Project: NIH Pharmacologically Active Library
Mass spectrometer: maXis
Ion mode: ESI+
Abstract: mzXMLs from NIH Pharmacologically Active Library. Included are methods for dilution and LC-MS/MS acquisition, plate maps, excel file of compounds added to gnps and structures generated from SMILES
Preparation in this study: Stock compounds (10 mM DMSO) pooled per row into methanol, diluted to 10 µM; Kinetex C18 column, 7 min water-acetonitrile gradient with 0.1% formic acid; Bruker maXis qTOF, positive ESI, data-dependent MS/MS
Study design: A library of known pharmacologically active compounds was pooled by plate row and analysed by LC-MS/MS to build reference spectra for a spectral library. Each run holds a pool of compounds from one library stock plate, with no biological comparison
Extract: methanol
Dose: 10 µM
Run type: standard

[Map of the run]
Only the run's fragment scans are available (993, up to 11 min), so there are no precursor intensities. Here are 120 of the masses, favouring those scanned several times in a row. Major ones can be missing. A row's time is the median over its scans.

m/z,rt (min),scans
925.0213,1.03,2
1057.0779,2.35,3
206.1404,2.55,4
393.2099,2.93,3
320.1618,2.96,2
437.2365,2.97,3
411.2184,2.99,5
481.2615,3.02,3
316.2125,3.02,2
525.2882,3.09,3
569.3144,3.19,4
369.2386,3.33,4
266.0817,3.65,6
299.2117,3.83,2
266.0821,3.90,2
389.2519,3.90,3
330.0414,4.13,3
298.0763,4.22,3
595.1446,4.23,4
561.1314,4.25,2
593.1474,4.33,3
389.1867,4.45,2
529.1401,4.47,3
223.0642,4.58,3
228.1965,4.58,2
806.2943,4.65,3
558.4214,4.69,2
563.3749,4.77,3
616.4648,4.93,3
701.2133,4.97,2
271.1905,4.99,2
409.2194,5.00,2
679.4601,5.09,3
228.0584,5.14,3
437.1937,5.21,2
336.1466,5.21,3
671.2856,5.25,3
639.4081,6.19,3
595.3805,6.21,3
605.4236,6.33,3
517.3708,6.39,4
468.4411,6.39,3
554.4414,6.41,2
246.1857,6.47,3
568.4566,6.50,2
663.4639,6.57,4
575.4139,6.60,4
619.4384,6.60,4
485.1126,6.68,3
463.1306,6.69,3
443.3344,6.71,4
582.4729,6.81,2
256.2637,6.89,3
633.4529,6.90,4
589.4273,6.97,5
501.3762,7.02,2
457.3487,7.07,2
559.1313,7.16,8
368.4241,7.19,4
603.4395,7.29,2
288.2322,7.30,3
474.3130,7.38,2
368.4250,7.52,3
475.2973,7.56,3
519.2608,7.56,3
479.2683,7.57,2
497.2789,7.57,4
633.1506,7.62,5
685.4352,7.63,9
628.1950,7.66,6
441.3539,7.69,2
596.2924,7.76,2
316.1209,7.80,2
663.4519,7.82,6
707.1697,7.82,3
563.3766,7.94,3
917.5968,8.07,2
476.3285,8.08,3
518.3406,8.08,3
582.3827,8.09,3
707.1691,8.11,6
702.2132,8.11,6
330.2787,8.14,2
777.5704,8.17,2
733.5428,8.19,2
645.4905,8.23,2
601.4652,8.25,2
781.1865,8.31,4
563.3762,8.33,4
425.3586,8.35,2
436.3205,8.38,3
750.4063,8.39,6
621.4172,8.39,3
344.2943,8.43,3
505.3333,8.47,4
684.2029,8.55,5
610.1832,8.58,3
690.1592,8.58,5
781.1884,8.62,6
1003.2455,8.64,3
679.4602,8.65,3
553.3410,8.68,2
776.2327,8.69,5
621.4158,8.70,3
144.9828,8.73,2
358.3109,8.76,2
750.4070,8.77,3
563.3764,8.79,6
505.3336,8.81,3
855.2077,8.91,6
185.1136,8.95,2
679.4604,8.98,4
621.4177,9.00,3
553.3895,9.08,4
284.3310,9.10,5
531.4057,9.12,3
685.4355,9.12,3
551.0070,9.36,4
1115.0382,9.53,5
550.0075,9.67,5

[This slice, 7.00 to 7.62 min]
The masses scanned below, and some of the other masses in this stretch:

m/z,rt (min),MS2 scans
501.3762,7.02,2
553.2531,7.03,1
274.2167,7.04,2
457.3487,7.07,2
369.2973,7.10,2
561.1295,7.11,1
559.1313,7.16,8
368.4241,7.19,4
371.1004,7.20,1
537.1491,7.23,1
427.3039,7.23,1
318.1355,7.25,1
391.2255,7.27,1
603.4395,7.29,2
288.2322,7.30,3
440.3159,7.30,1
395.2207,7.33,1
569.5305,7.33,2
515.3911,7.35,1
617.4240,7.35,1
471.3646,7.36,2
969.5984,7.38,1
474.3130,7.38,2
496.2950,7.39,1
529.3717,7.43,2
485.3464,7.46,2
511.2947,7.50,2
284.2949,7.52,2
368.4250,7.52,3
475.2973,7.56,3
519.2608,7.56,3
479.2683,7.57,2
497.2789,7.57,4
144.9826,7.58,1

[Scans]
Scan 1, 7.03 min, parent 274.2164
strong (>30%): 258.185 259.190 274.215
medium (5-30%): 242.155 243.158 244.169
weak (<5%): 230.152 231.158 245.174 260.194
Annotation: C18H28NO+; most likely C18H27NO as [M+H]+. No structure assigned. This scan alone may not settle the call.
Structure candidates for C18H27NO [M+H]+, most likely first: 0.25 5,7-ditert-butyl-2-propan-2-yl-1,3-benzoxazole, CC(C)c1nc2cc(C(C)(C)C)cc(C(C)(C)C)c2o1 | 0.12 CC(C)(C)c1cc(C2=NCCC2)cc(C(C)(C)C)c1O (in silico) | 0.03 4,7-ditert-butyl-5-propan-2-ylfuro[2,3-c]pyridine, CC(C)c1nc(C(C)(C)C)c2occc2c1C(C)(C)C | 0.60 none of these
Peak assignments: 274.215 C18H28NO+ precursor | 258.185 C17H24NO+ (CH4 lost) | 244.169 C16H22NO+ (C2H6 lost) | 230.152 C15H20NO+ (C3H8 lost)

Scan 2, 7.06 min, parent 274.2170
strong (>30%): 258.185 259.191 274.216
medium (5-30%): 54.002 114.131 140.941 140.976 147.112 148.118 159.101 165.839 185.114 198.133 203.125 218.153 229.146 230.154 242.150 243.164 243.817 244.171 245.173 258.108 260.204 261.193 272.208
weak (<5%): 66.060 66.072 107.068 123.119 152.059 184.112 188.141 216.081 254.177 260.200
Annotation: C18H28NO+; most likely C18H27NO as [M+H]+. No structure assigned.
Structure candidates for C18H27NO [M+H]+, most likely first: 0.28 5,7-ditert-butyl-2-propan-2-yl-1,3-benzoxazole, CC(C)c1nc2cc(C(C)(C)C)cc(C(C)(C)C)c2o1 | 0.13 CC(C)(C)c1cc(C2=NCCC2)cc(C(C)(C)C)c1O (in silico) | 0.03 4,7-ditert-butyl-5-propan-2-ylfuro[2,3-c]pyridine, CC(C)c1nc(C(C)(C)C)c2occc2c1C(C)(C)C | 0.56 none of these
Peak assignments: 274.216 C18H28NO+ precursor | 260.200 C17H26NO+ (CH2 lost) | 258.185 C17H24NO+ (CH4 lost) | 244.171 C16H22NO+ (C2H6 lost) | 230.154 C15H20NO+ (C3H8 lost) | 218.153 C14H20NO+ (C4H8 lost) | 188.141 C13H18N+ (C5H10O lost)

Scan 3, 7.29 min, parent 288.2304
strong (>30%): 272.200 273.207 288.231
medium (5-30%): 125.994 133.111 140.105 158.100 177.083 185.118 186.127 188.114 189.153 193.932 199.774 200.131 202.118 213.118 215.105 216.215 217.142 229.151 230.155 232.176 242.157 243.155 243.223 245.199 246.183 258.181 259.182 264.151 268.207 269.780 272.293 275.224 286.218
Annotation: Ion formula probably C19H30NO+. This scan alone may not settle the call.
Peak assignments: 288.231 C19H30NO+ precursor | 272.200 C18H26NO+ (CH4 lost) | 258.181 C17H24NO+ (C2H6 lost) | 246.183 C16H24NO+ (C3H6 lost) | 230.155 C15H20NO+ (C4H10 lost) | 186.127 C13H16N+ | 140.105 C8H14NO+

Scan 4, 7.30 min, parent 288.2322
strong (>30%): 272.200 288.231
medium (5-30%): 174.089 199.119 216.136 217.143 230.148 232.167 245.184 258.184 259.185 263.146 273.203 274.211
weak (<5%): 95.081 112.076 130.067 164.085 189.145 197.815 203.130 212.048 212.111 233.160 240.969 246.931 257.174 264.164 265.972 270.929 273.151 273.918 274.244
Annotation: Ion formula probably C19H30NO+. This scan alone may not settle the call.
Peak assignments: 288.231 C19H30NO+ precursor | 272.200 C18H26NO+ (CH4 lost) | 258.184 C17H24NO+ (C2H6 lost) | 232.167 C15H22NO+ (C4H8 lost) | 216.136 C14H18NO+ (C5H12 lost) | 174.089 C11H12NO+ | 112.076 C6H10NO+

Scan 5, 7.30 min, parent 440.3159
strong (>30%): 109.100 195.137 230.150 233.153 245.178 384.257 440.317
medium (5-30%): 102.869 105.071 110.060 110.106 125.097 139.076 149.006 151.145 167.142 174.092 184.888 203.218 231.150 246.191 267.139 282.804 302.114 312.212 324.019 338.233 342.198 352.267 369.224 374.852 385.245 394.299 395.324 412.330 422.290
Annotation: Ion formula probably C28H42NO3+. This scan alone may not settle the call. Much of the strong signal is not assigned to this ion.

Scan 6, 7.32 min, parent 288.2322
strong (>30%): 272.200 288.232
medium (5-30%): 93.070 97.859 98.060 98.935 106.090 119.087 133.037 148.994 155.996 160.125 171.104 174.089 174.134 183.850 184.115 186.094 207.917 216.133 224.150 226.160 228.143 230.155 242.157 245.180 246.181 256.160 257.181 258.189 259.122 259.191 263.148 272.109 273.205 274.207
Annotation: Ion formula probably C19H30NO+.
Peak assignments: 288.232 C19H30NO+ precursor | 272.200 C18H26NO+ (CH4 lost) | 230.155 C15H20NO+ (C4H10 lost) | 226.160 C16H20N+ | 174.089 C11H12NO+ | 119.087 C9H11+ | 98.060 C5H8NO+ | 93.070 C7H9+

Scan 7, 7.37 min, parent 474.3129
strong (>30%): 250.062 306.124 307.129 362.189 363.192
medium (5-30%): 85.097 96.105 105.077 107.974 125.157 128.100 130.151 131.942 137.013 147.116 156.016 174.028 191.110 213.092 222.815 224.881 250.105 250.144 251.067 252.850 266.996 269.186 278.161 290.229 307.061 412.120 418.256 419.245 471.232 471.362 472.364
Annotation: Ion formula probably C28H45NO3P+. This scan alone may not settle the call.
Structure candidates for C28H44NO3P [M+H]+, most likely first: 0.11 CC(C)(C)c1ccc(OP(N)(=O)Oc2ccc(C(C)(C)C)cc2C(C)(C)C)c(C(C)(C)C)c1 (in silico) | 0.89 none of these
Peak assignments: 362.189 C20H29NO3P+ | 306.124 C16H21NO3P+ | 147.116 C11H15+

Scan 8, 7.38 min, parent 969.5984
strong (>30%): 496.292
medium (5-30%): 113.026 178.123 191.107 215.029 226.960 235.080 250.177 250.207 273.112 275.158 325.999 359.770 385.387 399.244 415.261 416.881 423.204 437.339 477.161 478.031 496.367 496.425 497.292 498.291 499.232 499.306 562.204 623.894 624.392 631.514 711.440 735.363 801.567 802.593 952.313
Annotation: Ion formula probably C56H88N2NaO6P2+. Another ion of the same compound would help confirm this.
Peak assignments: 178.123 C11H16NO+

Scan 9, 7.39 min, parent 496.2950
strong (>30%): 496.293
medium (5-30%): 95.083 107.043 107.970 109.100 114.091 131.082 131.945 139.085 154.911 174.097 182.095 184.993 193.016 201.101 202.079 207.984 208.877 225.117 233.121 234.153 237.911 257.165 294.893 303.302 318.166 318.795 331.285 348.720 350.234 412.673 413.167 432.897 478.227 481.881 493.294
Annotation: Ion formula probably C28H44NNaO3P+. Another ion of the same compound would help confirm this.

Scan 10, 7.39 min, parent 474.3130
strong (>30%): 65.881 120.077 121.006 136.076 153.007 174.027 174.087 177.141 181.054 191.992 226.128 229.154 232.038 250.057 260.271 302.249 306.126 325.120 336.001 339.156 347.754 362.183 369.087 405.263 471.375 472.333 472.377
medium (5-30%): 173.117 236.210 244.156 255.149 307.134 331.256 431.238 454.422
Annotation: Ion formula probably C28H45NO3P+. This scan alone may not settle the call. Much of the strong signal is not assigned to this ion.

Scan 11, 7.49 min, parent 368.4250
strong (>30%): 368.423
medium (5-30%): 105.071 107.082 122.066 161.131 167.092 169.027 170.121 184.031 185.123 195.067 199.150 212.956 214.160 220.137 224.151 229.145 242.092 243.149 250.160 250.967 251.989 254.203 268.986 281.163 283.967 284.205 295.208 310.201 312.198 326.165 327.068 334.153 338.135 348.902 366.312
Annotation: Ion formula probably C25H54N+. Much of the strong signal is not assigned to this ion.

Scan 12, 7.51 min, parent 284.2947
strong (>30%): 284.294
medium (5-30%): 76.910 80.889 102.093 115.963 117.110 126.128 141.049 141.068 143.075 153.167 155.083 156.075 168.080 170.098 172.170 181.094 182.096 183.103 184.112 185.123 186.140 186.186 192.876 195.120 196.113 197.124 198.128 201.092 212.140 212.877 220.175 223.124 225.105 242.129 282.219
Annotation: Ion formula probably C18H38NO+. Much of the strong signal is not assigned to this ion.

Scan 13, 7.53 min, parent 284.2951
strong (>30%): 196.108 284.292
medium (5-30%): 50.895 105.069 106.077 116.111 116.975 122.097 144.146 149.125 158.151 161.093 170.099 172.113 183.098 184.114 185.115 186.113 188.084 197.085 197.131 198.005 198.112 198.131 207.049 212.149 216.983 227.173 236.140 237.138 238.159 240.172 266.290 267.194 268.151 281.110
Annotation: Ion formula probably C18H38NO+. Much of the strong signal is not assigned to this ion.

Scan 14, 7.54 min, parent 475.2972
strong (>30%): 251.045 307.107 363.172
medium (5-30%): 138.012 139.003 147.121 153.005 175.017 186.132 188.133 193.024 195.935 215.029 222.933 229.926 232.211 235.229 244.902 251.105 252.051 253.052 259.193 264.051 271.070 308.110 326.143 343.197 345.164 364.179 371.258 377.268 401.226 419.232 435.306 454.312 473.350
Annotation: Ion formula probably C28H44O4P+. Class: Organic phosphoric acids and derivatives.
Structure candidates for C28H43O4P [M+H]+, most likely first: 0.29 CC(C)(C)CC(C)(C)c1ccc(OP(=O)(O)Oc2ccc(C(C)(C)CC(C)(C)C)cc2)cc1 | 0.10 bis(4-tert-butylphenyl) 2-ethylhexyl phosphate, CCCCC(CC)COP(=O)(Oc1ccc(C(C)(C)C)cc1)Oc1ccc(C(C)(C)C)cc1 | 0.06 bis(2,4-ditert-butylphenyl) hydrogen phosphate, CC(C)(C)c1ccc(OP(=O)(O)Oc2ccc(C(C)(C)C)cc2C(C)(C)C)c(C(C)(C)C)c1 | 0.55 none of these
Peak assignments: 419.232 C24H36O4P+ (C4H8 lost) | 401.226 C24H34O3P+ (C4H10O lost) | 363.172 C20H28O4P+ | 345.164 C20H26O3P+ | 307.107 C16H20O4P+ | 251.045 C12H12O4P+

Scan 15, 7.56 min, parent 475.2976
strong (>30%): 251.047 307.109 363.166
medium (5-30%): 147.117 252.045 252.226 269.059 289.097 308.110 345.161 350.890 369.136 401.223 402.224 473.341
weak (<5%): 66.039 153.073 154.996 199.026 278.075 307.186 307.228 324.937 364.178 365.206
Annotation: Ion formula probably C28H44O4P+. Class: Organic phosphoric acids and derivatives.
Structure candidates for C28H43O4P [M+H]+, most likely first: 0.29 CC(C)(C)CC(C)(C)c1ccc(OP(=O)(O)Oc2ccc(C(C)(C)CC(C)(C)C)cc2)cc1 | 0.12 bis(4-tert-butylphenyl) 2-ethylhexyl phosphate, CCCCC(CC)COP(=O)(Oc1ccc(C(C)(C)C)cc1)Oc1ccc(C(C)(C)C)cc1 | 0.03 2-hexyldecyl diphenyl phosphate, CCCCCCCCC(CCCCCC)COP(=O)(Oc1ccccc1)Oc1ccccc1 | 0.56 none of these
Peak assignments: 401.223 C24H34O3P+ (C4H10O lost) | 345.161 C20H26O3P+ | 307.109 C16H20O4P+ | 289.097 C16H18O3P+ | 147.117 C11H15+

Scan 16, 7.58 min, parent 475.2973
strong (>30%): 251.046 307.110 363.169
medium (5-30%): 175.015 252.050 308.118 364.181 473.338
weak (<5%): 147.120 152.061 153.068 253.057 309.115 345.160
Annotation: [M+H]+ of C28H43O4P; best candidate, uncertain: bis(2,4-ditert-butylphenyl) hydrogen phosphate, CC(C)(C)c1ccc(OP(=O)(O)Oc2ccc(C(C)(C)C)cc2C(C)(C)C)c(C(C)(C)C)c1. Class: Organic phosphoric acids and derivatives.
Structure candidates for C28H43O4P [M+H]+, most likely first: 0.67 bis(2,4-ditert-butylphenyl) hydrogen phosphate, CC(C)(C)c1ccc(OP(=O)(O)Oc2ccc(C(C)(C)C)cc2C(C)(C)C)c(C(C)(C)C)c1 | 0.33 none of these
Peak assignments: 363.169 C20H28O4P+ | 345.160 C20H26O3P+ | 307.110 C16H20O4P+ | 175.015 C6H8O4P+

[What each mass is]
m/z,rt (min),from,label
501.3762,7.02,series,"probably an ethoxylated polymer, in a series 44.026 Da apart in neutral mass"
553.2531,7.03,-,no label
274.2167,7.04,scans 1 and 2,probably C18H27NO [M+H]+
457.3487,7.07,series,"probably an ethoxylated polymer, in a series 44.026 Da apart in neutral mass"
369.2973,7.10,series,"probably an ethoxylated polymer, in a series 44.026 Da apart in neutral mass"
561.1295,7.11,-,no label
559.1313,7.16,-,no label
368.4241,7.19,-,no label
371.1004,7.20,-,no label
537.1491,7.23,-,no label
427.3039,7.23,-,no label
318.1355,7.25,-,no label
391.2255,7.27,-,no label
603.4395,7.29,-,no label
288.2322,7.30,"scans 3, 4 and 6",tentatively C19H30NO+
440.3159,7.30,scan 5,tentatively C28H42NO3+ (the spectrum may be mixed)
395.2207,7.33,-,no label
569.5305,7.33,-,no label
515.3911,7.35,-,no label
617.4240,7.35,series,"probably an ethoxylated polymer, in a series 44.026 Da apart in neutral mass"
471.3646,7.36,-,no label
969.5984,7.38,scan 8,tentatively C56H88N2NaO6P2+
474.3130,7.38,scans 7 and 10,tentatively C28H45NO3P+
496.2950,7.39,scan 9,tentatively C28H44NNaO3P+
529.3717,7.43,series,"probably an ethoxylated polymer, in a series 44.026 Da apart in neutral mass"
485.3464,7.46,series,"probably an ethoxylated polymer, in a series 44.026 Da apart in neutral mass"
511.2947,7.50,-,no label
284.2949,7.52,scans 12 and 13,tentatively C18H38NO+ (the spectrum may be mixed)
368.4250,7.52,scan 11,tentatively C25H54N+ (the spectrum may be mixed)
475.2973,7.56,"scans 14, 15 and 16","tentatively bis(2,4-ditert-butylphenyl) hydrogen phosphate, C28H43O4P [M+H]+, usually a lab contaminant"
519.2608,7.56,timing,"probably [M+2Na-H]+ of the molecule that gives 475.2973 (C28H43O4P), usually a lab contaminant"
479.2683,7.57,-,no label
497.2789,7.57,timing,"probably [M+Na]+ of the molecule that gives 475.2973 (C28H43O4P), usually a lab contaminant"
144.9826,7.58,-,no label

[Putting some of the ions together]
- At 7.56 min, 3 masses probably come from one molecule, tentatively bis(2,4-ditert-butylphenyl) hydrogen phosphate (C28H43O4P), usually a lab contaminant: 475.2973 [M+H]+, 497.2789 [M+Na]+ and 519.2608 [M+2Na-H]+.